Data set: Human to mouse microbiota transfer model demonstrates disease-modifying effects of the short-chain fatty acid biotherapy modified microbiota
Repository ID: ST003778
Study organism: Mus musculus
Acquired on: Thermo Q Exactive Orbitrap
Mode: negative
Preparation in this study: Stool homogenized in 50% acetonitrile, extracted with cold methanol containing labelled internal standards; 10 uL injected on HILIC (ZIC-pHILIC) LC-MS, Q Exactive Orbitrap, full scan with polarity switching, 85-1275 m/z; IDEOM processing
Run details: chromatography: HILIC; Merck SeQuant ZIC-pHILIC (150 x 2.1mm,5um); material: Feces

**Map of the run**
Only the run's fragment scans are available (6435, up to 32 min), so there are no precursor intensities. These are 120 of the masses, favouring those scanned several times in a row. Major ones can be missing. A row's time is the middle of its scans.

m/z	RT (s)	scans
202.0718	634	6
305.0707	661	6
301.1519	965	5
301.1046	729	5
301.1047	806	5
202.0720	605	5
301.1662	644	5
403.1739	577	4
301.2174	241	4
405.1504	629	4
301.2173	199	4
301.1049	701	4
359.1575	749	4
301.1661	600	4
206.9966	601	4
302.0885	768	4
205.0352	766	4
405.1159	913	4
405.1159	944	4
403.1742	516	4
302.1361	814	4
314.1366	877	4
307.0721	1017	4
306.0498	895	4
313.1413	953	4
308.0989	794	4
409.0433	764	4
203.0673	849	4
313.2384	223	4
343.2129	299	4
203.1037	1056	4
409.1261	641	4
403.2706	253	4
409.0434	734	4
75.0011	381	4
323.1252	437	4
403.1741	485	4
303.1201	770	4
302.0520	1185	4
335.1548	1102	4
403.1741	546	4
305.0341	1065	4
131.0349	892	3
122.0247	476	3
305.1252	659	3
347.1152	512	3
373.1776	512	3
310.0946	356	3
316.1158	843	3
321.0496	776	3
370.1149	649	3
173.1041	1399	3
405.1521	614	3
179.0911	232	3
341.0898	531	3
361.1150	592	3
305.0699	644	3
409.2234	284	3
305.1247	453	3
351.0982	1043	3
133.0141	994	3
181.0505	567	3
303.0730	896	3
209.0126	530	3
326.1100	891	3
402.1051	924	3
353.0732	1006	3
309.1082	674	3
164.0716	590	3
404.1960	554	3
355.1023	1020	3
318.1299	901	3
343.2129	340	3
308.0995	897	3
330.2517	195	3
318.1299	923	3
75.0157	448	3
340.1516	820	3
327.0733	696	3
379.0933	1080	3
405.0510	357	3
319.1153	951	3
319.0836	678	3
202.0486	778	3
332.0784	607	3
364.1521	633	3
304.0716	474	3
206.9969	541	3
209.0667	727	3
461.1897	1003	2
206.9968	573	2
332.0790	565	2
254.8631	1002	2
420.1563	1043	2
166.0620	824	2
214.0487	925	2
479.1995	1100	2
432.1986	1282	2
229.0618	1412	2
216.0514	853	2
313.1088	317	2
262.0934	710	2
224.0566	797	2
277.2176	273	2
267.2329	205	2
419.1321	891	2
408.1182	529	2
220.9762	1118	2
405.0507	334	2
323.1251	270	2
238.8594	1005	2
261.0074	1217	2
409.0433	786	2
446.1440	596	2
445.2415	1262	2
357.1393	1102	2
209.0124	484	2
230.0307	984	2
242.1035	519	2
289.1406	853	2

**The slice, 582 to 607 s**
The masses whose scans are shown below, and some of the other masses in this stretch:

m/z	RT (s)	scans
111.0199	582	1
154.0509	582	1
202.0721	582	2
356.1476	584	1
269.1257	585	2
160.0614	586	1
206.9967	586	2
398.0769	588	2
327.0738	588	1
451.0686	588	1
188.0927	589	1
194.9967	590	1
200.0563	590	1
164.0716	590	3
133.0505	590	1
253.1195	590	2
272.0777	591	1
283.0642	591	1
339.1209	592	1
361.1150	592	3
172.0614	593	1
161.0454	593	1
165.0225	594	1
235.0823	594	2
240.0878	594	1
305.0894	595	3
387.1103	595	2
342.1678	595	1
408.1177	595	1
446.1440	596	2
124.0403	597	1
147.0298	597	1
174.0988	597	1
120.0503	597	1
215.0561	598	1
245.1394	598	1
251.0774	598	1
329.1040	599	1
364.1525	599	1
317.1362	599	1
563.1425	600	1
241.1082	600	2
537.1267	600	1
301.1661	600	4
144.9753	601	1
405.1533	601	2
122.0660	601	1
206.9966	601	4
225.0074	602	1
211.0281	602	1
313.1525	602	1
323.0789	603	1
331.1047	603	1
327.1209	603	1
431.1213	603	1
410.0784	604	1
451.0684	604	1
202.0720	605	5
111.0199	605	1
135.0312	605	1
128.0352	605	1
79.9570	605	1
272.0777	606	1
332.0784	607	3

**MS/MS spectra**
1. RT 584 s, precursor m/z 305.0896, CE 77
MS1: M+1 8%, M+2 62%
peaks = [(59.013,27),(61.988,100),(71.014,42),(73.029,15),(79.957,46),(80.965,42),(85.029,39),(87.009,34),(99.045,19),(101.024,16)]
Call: By mass alone: 101.024 C4H5O3-, 99.045 C5H7O2-, 87.009 C3H3O3-, 85.029 C4H5O2-, 73.029 C3H5O2-, 71.014 C3H3O2-, 59.013 C2H3O2-. Formula: undetermined. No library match.

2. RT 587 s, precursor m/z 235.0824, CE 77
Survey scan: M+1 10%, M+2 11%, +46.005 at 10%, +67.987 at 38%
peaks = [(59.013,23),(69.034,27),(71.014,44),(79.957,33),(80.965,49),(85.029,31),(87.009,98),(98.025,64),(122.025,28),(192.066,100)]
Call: Likely formula C9H16O7 ([M-H]-, ion C9H15O7-).

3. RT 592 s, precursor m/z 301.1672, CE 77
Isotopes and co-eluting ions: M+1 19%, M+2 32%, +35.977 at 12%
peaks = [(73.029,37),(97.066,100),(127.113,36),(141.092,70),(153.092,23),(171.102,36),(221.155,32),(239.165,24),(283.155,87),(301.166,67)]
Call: Likely formula C15H26O6 ([M-H]-, ion C15H25O6-).
Fragment ions: 73.029 C3H5O2-; 97.066 C6H9O-; 127.113 C8H15O- (C7H10O5 lost); 141.092 C8H13O2- (C7H12O4 lost); 153.092 C9H13O2- (C6H12O4 lost); 171.102 C9H15O3- (C6H10O3 lost); 221.155 C14H21O2- (CH4O4 lost); 239.165 C14H23O3- (CH2O3 lost); 283.155 C15H23O5- (H2O lost); 301.166 precursor

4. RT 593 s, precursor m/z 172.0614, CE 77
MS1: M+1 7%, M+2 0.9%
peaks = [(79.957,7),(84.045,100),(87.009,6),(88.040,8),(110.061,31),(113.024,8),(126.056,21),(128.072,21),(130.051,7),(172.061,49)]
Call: Ion formula C7H10NO4-; adduct and structure open.
Fragment ions: 84.045 C4H6NO- (C3H4O3 lost); 87.009 C3H3O3- (C4H7NO lost); 88.040 C3H6NO2- (C4H4O2 lost); 110.061 C6H8NO- (CH2O3 lost); 113.024 C5H5O3- (C2H5NO lost); 126.056 C6H8NO2- (CH2O2 lost); 128.072 C6H10NO2- (CO2 lost); 130.051 C5H8NO3- (C2H2O lost); 172.061 precursor

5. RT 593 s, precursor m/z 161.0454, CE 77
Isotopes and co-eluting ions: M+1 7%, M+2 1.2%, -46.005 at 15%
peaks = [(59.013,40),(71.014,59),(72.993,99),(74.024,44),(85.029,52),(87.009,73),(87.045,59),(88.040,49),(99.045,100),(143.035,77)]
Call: Ion formula C6H9O5-; adduct and structure open.
Fragment ions: 59.013 C2H3O2- (C4H6O3 lost); 71.014 C3H3O2- (C3H6O3 lost); 72.993 C2HO3- (C4H8O2 lost); 85.029 C4H5O2- (C2H4O3 lost); 87.009 C3H3O3- (C3H6O2 lost); 87.045 C4H7O2- (C2H2O3 lost); 99.045 C5H7O2- (CH2O3 lost); 143.035 C6H7O4- (H2O lost)

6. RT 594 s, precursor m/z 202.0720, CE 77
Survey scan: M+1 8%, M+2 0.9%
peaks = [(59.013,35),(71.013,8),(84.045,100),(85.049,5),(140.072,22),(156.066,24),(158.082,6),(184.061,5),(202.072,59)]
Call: Ion formula C8H12NO5-; adduct and structure open.
Fragment ions: 59.013 C2H3O2- (C6H9NO3 lost); 71.013 C3H3O2- (C5H9NO3 lost); 84.045 C4H6NO- (C4H6O4 lost); 140.072 C7H10NO2- (CH2O3 lost); 156.066 C7H10NO3- (CH2O2 lost); 158.082 C7H12NO3- (CO2 lost); 184.061 C8H10NO4- (H2O lost); 202.072 precursor

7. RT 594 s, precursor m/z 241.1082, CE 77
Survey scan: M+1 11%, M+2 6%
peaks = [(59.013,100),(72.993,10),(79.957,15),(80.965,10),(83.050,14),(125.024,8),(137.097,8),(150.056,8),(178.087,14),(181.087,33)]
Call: Ion formula C12H17O5-; adduct and structure open.
Fragment ions: 59.013 C2H3O2- (C10H14O3 lost); 72.993 C2HO3- (C10H16O2 lost); 83.050 C5H7O- (C7H10O4 lost); 125.024 C6H5O3- (C6H12O2 lost); 137.097 C9H13O- (C3H4O4 lost); 181.087 C10H13O3- (C2H4O2 lost)

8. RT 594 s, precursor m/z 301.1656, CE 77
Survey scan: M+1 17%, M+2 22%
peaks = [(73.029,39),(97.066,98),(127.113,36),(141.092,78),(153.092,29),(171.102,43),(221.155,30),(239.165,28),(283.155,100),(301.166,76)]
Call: Likely formula C15H26O6 ([M-H]-, ion C15H25O6-).
Fragment ions: 73.029 C3H5O2-; 97.066 C6H9O-; 127.113 C8H15O- (C7H10O5 lost); 141.092 C8H13O2- (C7H12O4 lost); 153.092 C9H13O2- (C6H12O4 lost); 171.102 C9H15O3- (C6H10O3 lost); 221.155 C14H21O2- (CH4O4 lost); 239.165 C14H23O3- (CH2O3 lost); 283.155 C15H23O5- (H2O lost); 301.166 precursor

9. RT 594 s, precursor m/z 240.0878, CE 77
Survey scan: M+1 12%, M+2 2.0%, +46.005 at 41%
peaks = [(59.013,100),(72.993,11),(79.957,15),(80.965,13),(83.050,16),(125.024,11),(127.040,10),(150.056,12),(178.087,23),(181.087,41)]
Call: Tentative composition C11H14NO5-.
Fragment ions: 59.013 C2H3O2- (C9H11NO3 lost); 72.993 C2HO3- (C9H13NO2 lost); 83.050 C5H7O- (C6H7NO4 lost); 125.024 C6H5O3- (C5H9NO2 lost); 127.040 C6H7O3- (C5H7NO2 lost); 150.056 C8H8NO2- (C3H6O3 lost); 178.087 C10H12NO2- (CH2O3 lost); 181.087 C10H13O3- (CHNO2 lost)

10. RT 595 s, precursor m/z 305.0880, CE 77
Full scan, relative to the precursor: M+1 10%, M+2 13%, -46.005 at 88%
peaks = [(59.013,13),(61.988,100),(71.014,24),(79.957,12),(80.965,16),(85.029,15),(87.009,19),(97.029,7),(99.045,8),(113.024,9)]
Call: Ion formula C12H17O9-; adduct and structure open. Another ion of the same compound would help confirm this. Much of the strong signal is not assigned to this ion.

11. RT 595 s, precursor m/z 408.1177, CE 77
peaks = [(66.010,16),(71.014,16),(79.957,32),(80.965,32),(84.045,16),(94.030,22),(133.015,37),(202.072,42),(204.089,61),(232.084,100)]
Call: By mass alone: 94.030 C5H4NO-, 84.045 C4H6NO-, 71.014 C3H3O2-. Formula: undetermined. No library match. The spectrum may be mixed.

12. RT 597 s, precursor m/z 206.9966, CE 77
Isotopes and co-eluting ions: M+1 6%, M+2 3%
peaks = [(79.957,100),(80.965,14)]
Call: Tentative composition C6H7O6S-.
Fragment ions: 80.965 HO3S- (C6H6O3 lost)

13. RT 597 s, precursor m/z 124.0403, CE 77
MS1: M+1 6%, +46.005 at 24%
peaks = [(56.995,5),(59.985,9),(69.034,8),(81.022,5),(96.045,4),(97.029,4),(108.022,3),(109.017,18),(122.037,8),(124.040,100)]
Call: Likely formula C6H7NO2 ([M-H]-, ion C6H6NO2-).
Fragment ions: 69.034 C4H5O- (C2HNO lost); 81.022 C4H3NO-•; 96.045 C5H6NO- (CO lost); 97.029 C5H5O2- (HCN lost); 108.022 C6H4O2-•; 109.017 C5H3NO2-•; 124.040 precursor

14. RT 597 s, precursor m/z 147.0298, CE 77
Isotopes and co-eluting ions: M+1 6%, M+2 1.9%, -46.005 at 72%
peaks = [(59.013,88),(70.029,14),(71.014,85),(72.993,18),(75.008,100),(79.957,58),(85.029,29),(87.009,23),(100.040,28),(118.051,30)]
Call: Ion formula C5H7O5-; adduct and structure open.
Fragment ions: 59.013 C2H3O2- (C3H4O3 lost); 71.014 C3H3O2- (C2H4O3 lost); 72.993 C2HO3- (C3H6O2 lost); 75.008 C2H3O3- (C3H4O2 lost); 85.029 C4H5O2- (CH2O3 lost); 87.009 C3H3O3- (C2H4O2 lost)

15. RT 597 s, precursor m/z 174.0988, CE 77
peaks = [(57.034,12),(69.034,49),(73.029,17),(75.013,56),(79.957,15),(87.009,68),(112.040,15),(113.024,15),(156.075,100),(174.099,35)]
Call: Formula: undetermined. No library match.

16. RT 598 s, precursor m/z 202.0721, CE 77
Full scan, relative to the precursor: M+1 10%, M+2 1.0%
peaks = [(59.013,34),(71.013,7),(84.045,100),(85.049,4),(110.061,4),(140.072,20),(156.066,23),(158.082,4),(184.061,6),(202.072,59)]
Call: Ion formula C8H12NO5-; adduct and structure open.
Fragment ions: 59.013 C2H3O2- (C6H9NO3 lost); 71.013 C3H3O2- (C5H9NO3 lost); 84.045 C4H6NO- (C4H6O4 lost); 110.061 C6H8NO- (C2H4O4 lost); 140.072 C7H10NO2- (CH2O3 lost); 156.066 C7H10NO3- (CH2O2 lost); 158.082 C7H12NO3- (CO2 lost); 184.061 C8H10NO4- (H2O lost); 202.072 precursor

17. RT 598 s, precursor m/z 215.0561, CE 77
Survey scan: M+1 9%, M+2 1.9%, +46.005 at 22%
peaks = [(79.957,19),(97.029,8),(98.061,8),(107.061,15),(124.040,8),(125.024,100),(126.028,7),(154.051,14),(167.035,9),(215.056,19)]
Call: Likely formula C9H12O6 ([M-H]-, ion C9H11O6-).
Fragment ions: 97.029 C5H5O2- (C4H6O4 lost); 125.024 C6H5O3- (C3H6O3 lost); 167.035 C8H7O4- (CH4O2 lost); 215.056 precursor

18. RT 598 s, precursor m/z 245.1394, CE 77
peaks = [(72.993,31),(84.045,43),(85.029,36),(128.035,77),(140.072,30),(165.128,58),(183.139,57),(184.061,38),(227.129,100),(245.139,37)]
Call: Likely formula C12H22O5 ([M-H]-, ion C12H21O5-). The spectrum may be mixed.
Ranked candidates for C12H22O5 [M-H]-: 6-hydroxydodecanedioic acid, O=C(O)CCCCCC(O)CCCCC(=O)O (15%); 2-hydroxydodecanedioic acid, O=C(O)CCCCCCCCCC(O)C(=O)O (9%); 3-hydroxydodecanedioic acid, O=C(O)CCCCCCCCC(O)CC(=O)O (7%); other (69%)
Fragment ions: 72.993 C2HO3- (C10H20O2 lost); 85.029 C4H5O2- (C8H16O3 lost); 165.128 C11H17O- (CH4O4 lost); 183.139 C11H19O2- (CH2O3 lost); 227.129 C12H19O4- (H2O lost); 245.139 precursor

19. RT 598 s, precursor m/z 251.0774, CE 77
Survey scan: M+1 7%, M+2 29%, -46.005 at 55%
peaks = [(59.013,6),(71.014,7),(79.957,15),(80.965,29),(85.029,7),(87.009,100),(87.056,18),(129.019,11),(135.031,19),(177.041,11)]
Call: Tentative composition C9H15O8-.
Fragment ions: 59.013 C2H3O2- (C7H12O6 lost); 71.014 C3H3O2- (C6H12O6 lost); 85.029 C4H5O2- (C5H10O6 lost); 87.009 C3H3O3- (C6H12O5 lost); 129.019 C5H5O4- (C4H10O4 lost); 177.041 C6H9O6- (C3H6O2 lost)

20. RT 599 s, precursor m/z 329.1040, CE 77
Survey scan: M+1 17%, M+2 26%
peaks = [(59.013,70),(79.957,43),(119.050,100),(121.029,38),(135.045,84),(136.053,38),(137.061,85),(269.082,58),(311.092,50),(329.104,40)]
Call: Ion formula C18H17O6-; adduct and structure open.
Fragment ions: 59.013 C2H3O2-; 119.050 C8H7O-; 121.029 C7H5O2-; 135.045 C8H7O2- (C10H10O4 lost); 136.053 C8H8O2-•; 137.061 C8H9O2- (C10H8O4 lost); 269.082 C16H13O4- (C2H4O2 lost); 311.092 C18H15O5- (H2O lost); 329.104 precursor

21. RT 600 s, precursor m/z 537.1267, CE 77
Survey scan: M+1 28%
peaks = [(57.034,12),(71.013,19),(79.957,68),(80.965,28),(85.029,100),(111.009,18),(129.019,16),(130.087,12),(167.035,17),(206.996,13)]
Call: By mass alone: 130.087 C6H12NO2-, 129.019 C5H5O4-, 111.009 C5H3O3-, 85.029 C4H5O2-, 71.013 C3H3O2-, 57.034 C3H5O-. Formula: undetermined. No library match.

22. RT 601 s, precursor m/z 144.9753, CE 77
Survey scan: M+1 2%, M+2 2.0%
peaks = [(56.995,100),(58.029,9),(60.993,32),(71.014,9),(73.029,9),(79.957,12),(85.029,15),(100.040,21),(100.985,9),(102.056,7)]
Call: Formula: undetermined. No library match.

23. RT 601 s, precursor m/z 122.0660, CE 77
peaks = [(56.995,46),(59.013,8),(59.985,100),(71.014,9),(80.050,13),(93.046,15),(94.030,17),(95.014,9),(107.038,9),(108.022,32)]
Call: Formula: undetermined. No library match.

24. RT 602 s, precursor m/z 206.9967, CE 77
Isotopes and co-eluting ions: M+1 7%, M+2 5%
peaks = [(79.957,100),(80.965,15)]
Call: Tentative composition C6H7O6S-.
Fragment ions: 80.965 HO3S- (C6H6O3 lost)

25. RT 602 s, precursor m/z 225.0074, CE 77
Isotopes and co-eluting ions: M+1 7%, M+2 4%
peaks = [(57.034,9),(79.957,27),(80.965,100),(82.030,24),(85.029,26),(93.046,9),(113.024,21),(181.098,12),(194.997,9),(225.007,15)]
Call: Likely formula C6H10O7S ([M-H]-, ion C6H9O7S-).
Fragment ions: 57.034 C3H5O- (C3H4O6S lost); 80.965 HO3S- (C6H8O4 lost); 85.029 C4H5O2- (C2H4O5S lost); 113.024 C5H5O3- (CH4O4S lost); 194.997 C5H7O6S- (CH2O lost); 225.007 precursor

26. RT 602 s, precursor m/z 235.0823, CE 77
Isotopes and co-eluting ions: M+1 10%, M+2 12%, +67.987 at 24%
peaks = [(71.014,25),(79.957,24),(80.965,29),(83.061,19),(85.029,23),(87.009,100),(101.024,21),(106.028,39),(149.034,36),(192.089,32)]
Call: Ion formula C9H15O7-; adduct and structure open.
Fragment ions: 71.014 C3H3O2- (C6H12O5 lost); 85.029 C4H5O2- (C5H10O5 lost); 87.009 C3H3O3- (C6H12O4 lost); 101.024 C4H5O3- (C5H10O4 lost)

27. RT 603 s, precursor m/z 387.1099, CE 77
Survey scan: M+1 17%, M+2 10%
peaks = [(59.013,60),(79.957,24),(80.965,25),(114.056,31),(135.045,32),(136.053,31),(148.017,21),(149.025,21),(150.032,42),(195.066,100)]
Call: By mass alone: 114.056 C5H8NO2-, 59.013 C2H3O2-. Formula candidates: C21H15N4O4-, score 0.39. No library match.

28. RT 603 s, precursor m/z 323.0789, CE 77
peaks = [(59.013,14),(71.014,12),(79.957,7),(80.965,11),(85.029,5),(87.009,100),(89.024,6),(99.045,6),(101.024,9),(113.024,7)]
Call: By mass alone: 113.024 C5H5O3-, 101.024 C4H5O3-, 99.045 C5H7O2-, 89.024 C3H5O3-, 87.009 C3H3O3-, 85.029 C4H5O2-, 71.014 C3H3O2-, 59.013 C2H3O2-. Formula candidates: C16H11N4O4-, score 0.08. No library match. The spectrum may be mixed.

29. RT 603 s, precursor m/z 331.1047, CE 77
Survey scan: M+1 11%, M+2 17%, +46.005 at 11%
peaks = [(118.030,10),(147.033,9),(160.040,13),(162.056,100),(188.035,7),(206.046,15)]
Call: Tentative composition C15H15N4O5-.
Fragment ions: 118.030 C7H4NO-; 160.040 C9H6NO2- (C6H9N3O3 lost); 162.056 C9H8NO2- (C6H7N3O3 lost); 188.035 C10H6NO3- (C5H9N3O2 lost); 206.046 C10H8NO4- (C5H7N3O lost)

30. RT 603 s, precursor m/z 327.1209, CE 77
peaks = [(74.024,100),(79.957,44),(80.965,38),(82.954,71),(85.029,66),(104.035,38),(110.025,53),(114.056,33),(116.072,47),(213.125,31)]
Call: By mass alone: 116.072 C5H10NO2-, 114.056 C5H8NO2-, 110.025 C5H4NO2-, 104.035 C3H6NO3-, 85.029 C4H5O2-, 74.024 C2H4NO2-. Formula: undetermined. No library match. The spectrum may be mixed.

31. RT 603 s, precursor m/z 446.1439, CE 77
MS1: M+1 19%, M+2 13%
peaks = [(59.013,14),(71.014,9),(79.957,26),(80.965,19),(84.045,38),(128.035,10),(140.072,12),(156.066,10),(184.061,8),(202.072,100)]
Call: By mass alone: 156.066 C7H10NO3-, 140.072 C7H10NO2-, 128.035 C5H6NO3-, 84.045 C4H6NO-, 71.014 C3H3O2-, 59.013 C2H3O2-. Formula: undetermined. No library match.

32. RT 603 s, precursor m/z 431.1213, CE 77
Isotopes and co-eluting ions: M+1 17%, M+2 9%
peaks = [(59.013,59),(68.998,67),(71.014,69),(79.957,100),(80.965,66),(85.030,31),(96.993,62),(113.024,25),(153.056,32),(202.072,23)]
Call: By mass alone: 153.056 C8H9O3-, 113.024 C5H5O3-, 85.030 C4H5O2-, 71.014 C3H3O2-, 59.013 C2H3O2-. Formula candidates: C15H27O12S-, score 0.17. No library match.

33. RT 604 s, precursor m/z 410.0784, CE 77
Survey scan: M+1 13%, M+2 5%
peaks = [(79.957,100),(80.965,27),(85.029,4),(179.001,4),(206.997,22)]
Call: Formula: undetermined. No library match.

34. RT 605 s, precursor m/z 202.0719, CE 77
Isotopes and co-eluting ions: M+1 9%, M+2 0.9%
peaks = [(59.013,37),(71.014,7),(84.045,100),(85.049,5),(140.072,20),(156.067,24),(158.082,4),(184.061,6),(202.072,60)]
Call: Ion formula C8H12NO5-; adduct and structure open.
Fragment ions: 59.013 C2H3O2- (C6H9NO3 lost); 71.014 C3H3O2- (C5H9NO3 lost); 84.045 C4H6NO- (C4H6O4 lost); 140.072 C7H10NO2- (CH2O3 lost); 156.067 C7H10NO3- (CH2O2 lost); 158.082 C7H12NO3- (CO2 lost); 184.061 C8H10NO4- (H2O lost); 202.072 precursor

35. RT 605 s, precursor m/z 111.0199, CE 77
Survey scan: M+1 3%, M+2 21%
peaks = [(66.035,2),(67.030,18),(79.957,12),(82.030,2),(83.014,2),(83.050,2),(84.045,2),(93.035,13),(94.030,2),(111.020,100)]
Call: Likely formula C4H4N2O2 ([M-H]-, ion C4H3N2O2-).

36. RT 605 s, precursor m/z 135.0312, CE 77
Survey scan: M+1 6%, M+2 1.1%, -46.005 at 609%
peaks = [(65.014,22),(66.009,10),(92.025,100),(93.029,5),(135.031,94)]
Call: Ion formula C5H3N4O-; adduct and structure open. Likely class: Imidazopyrimidines.
Fragment ions: 65.014 C3HN2- (C2H2N2O lost); 92.025 C4H2N3- (HNCO lost); 135.031 precursor

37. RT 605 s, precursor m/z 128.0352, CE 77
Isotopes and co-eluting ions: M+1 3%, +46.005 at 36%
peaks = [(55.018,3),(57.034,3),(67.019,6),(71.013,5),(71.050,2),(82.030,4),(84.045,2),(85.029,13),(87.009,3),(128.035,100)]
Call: Ion formula C5H6NO3-; adduct and structure open.
Fragment ions: 55.018 C3H3O- (C2H3NO2 lost); 57.034 C3H5O- (C2HNO2 lost); 67.019 C4H3O- (CH3NO2 lost); 71.013 C3H3O2- (C2H3NO lost); 82.030 C4H4NO- (CH2O2 lost); 84.045 C4H6NO- (CO2 lost); 85.029 C4H5O2- (HNCO lost); 87.009 C3H3O3- (C2H3N lost); 128.035 precursor

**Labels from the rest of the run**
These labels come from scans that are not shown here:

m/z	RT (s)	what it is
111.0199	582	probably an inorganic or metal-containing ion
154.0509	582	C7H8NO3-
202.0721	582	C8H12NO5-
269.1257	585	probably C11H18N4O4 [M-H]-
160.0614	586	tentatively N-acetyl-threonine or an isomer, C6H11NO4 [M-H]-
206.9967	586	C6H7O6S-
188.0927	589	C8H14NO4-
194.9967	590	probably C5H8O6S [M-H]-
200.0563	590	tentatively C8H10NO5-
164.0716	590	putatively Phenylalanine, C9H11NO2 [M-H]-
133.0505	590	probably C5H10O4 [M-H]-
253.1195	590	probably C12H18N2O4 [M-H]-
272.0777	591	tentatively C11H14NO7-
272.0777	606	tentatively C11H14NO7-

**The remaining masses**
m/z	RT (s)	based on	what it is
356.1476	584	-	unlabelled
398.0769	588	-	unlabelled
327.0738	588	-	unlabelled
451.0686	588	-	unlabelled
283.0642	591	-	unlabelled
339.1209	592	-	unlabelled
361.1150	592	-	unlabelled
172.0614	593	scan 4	C7H10NO4-
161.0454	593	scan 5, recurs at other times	C6H9O5- (perhaps background, or a peak's tail)
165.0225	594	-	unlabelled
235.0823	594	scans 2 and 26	probably C9H16O7 [M-H]-
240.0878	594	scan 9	tentatively C11H14NO5-
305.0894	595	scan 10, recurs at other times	probably C12H17O9- (the spectrum may be mixed) (perhaps background, or a peak's tail)
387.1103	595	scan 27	unlabelled
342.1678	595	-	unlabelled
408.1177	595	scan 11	unlabelled
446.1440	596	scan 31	unlabelled
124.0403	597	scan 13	probably C6H7NO2 [M-H]-
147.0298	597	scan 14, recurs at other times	C5H7O5- (perhaps background, or a peak's tail)
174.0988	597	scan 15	unlabelled
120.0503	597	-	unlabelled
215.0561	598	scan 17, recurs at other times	probably C9H12O6 [M-H]- (perhaps background, or a peak's tail)
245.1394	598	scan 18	probably C12H22O5 [M-H]- (the spectrum may be mixed)
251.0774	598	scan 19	tentatively C9H15O8-
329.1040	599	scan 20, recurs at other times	C18H17O6- (perhaps background, or a peak's tail)
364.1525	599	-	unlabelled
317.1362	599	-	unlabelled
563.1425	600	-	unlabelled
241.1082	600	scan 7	C12H17O5-
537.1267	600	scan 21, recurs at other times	unlabelled (perhaps background, or a peak's tail)
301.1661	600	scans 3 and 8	probably C15H26O6 [M-H]-
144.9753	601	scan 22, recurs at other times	unlabelled (perhaps background, or a peak's tail)
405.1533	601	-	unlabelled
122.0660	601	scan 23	unlabelled
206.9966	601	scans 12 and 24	tentatively C6H7O6S-
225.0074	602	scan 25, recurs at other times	probably C6H10O7S [M-H]- (perhaps background, or a peak's tail)
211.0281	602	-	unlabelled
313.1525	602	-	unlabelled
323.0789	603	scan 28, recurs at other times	unlabelled (perhaps background, or a peak's tail)
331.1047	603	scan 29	tentatively C15H15N4O5-
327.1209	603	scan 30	unlabelled
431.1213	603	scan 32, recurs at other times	unlabelled (perhaps background, or a peak's tail)
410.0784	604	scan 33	unlabelled
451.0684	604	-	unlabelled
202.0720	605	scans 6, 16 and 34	C8H12NO5-
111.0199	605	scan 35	probably C4H4N2O2 [M-H]-
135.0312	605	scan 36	C5H3N4O-
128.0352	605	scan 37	C5H6NO3-
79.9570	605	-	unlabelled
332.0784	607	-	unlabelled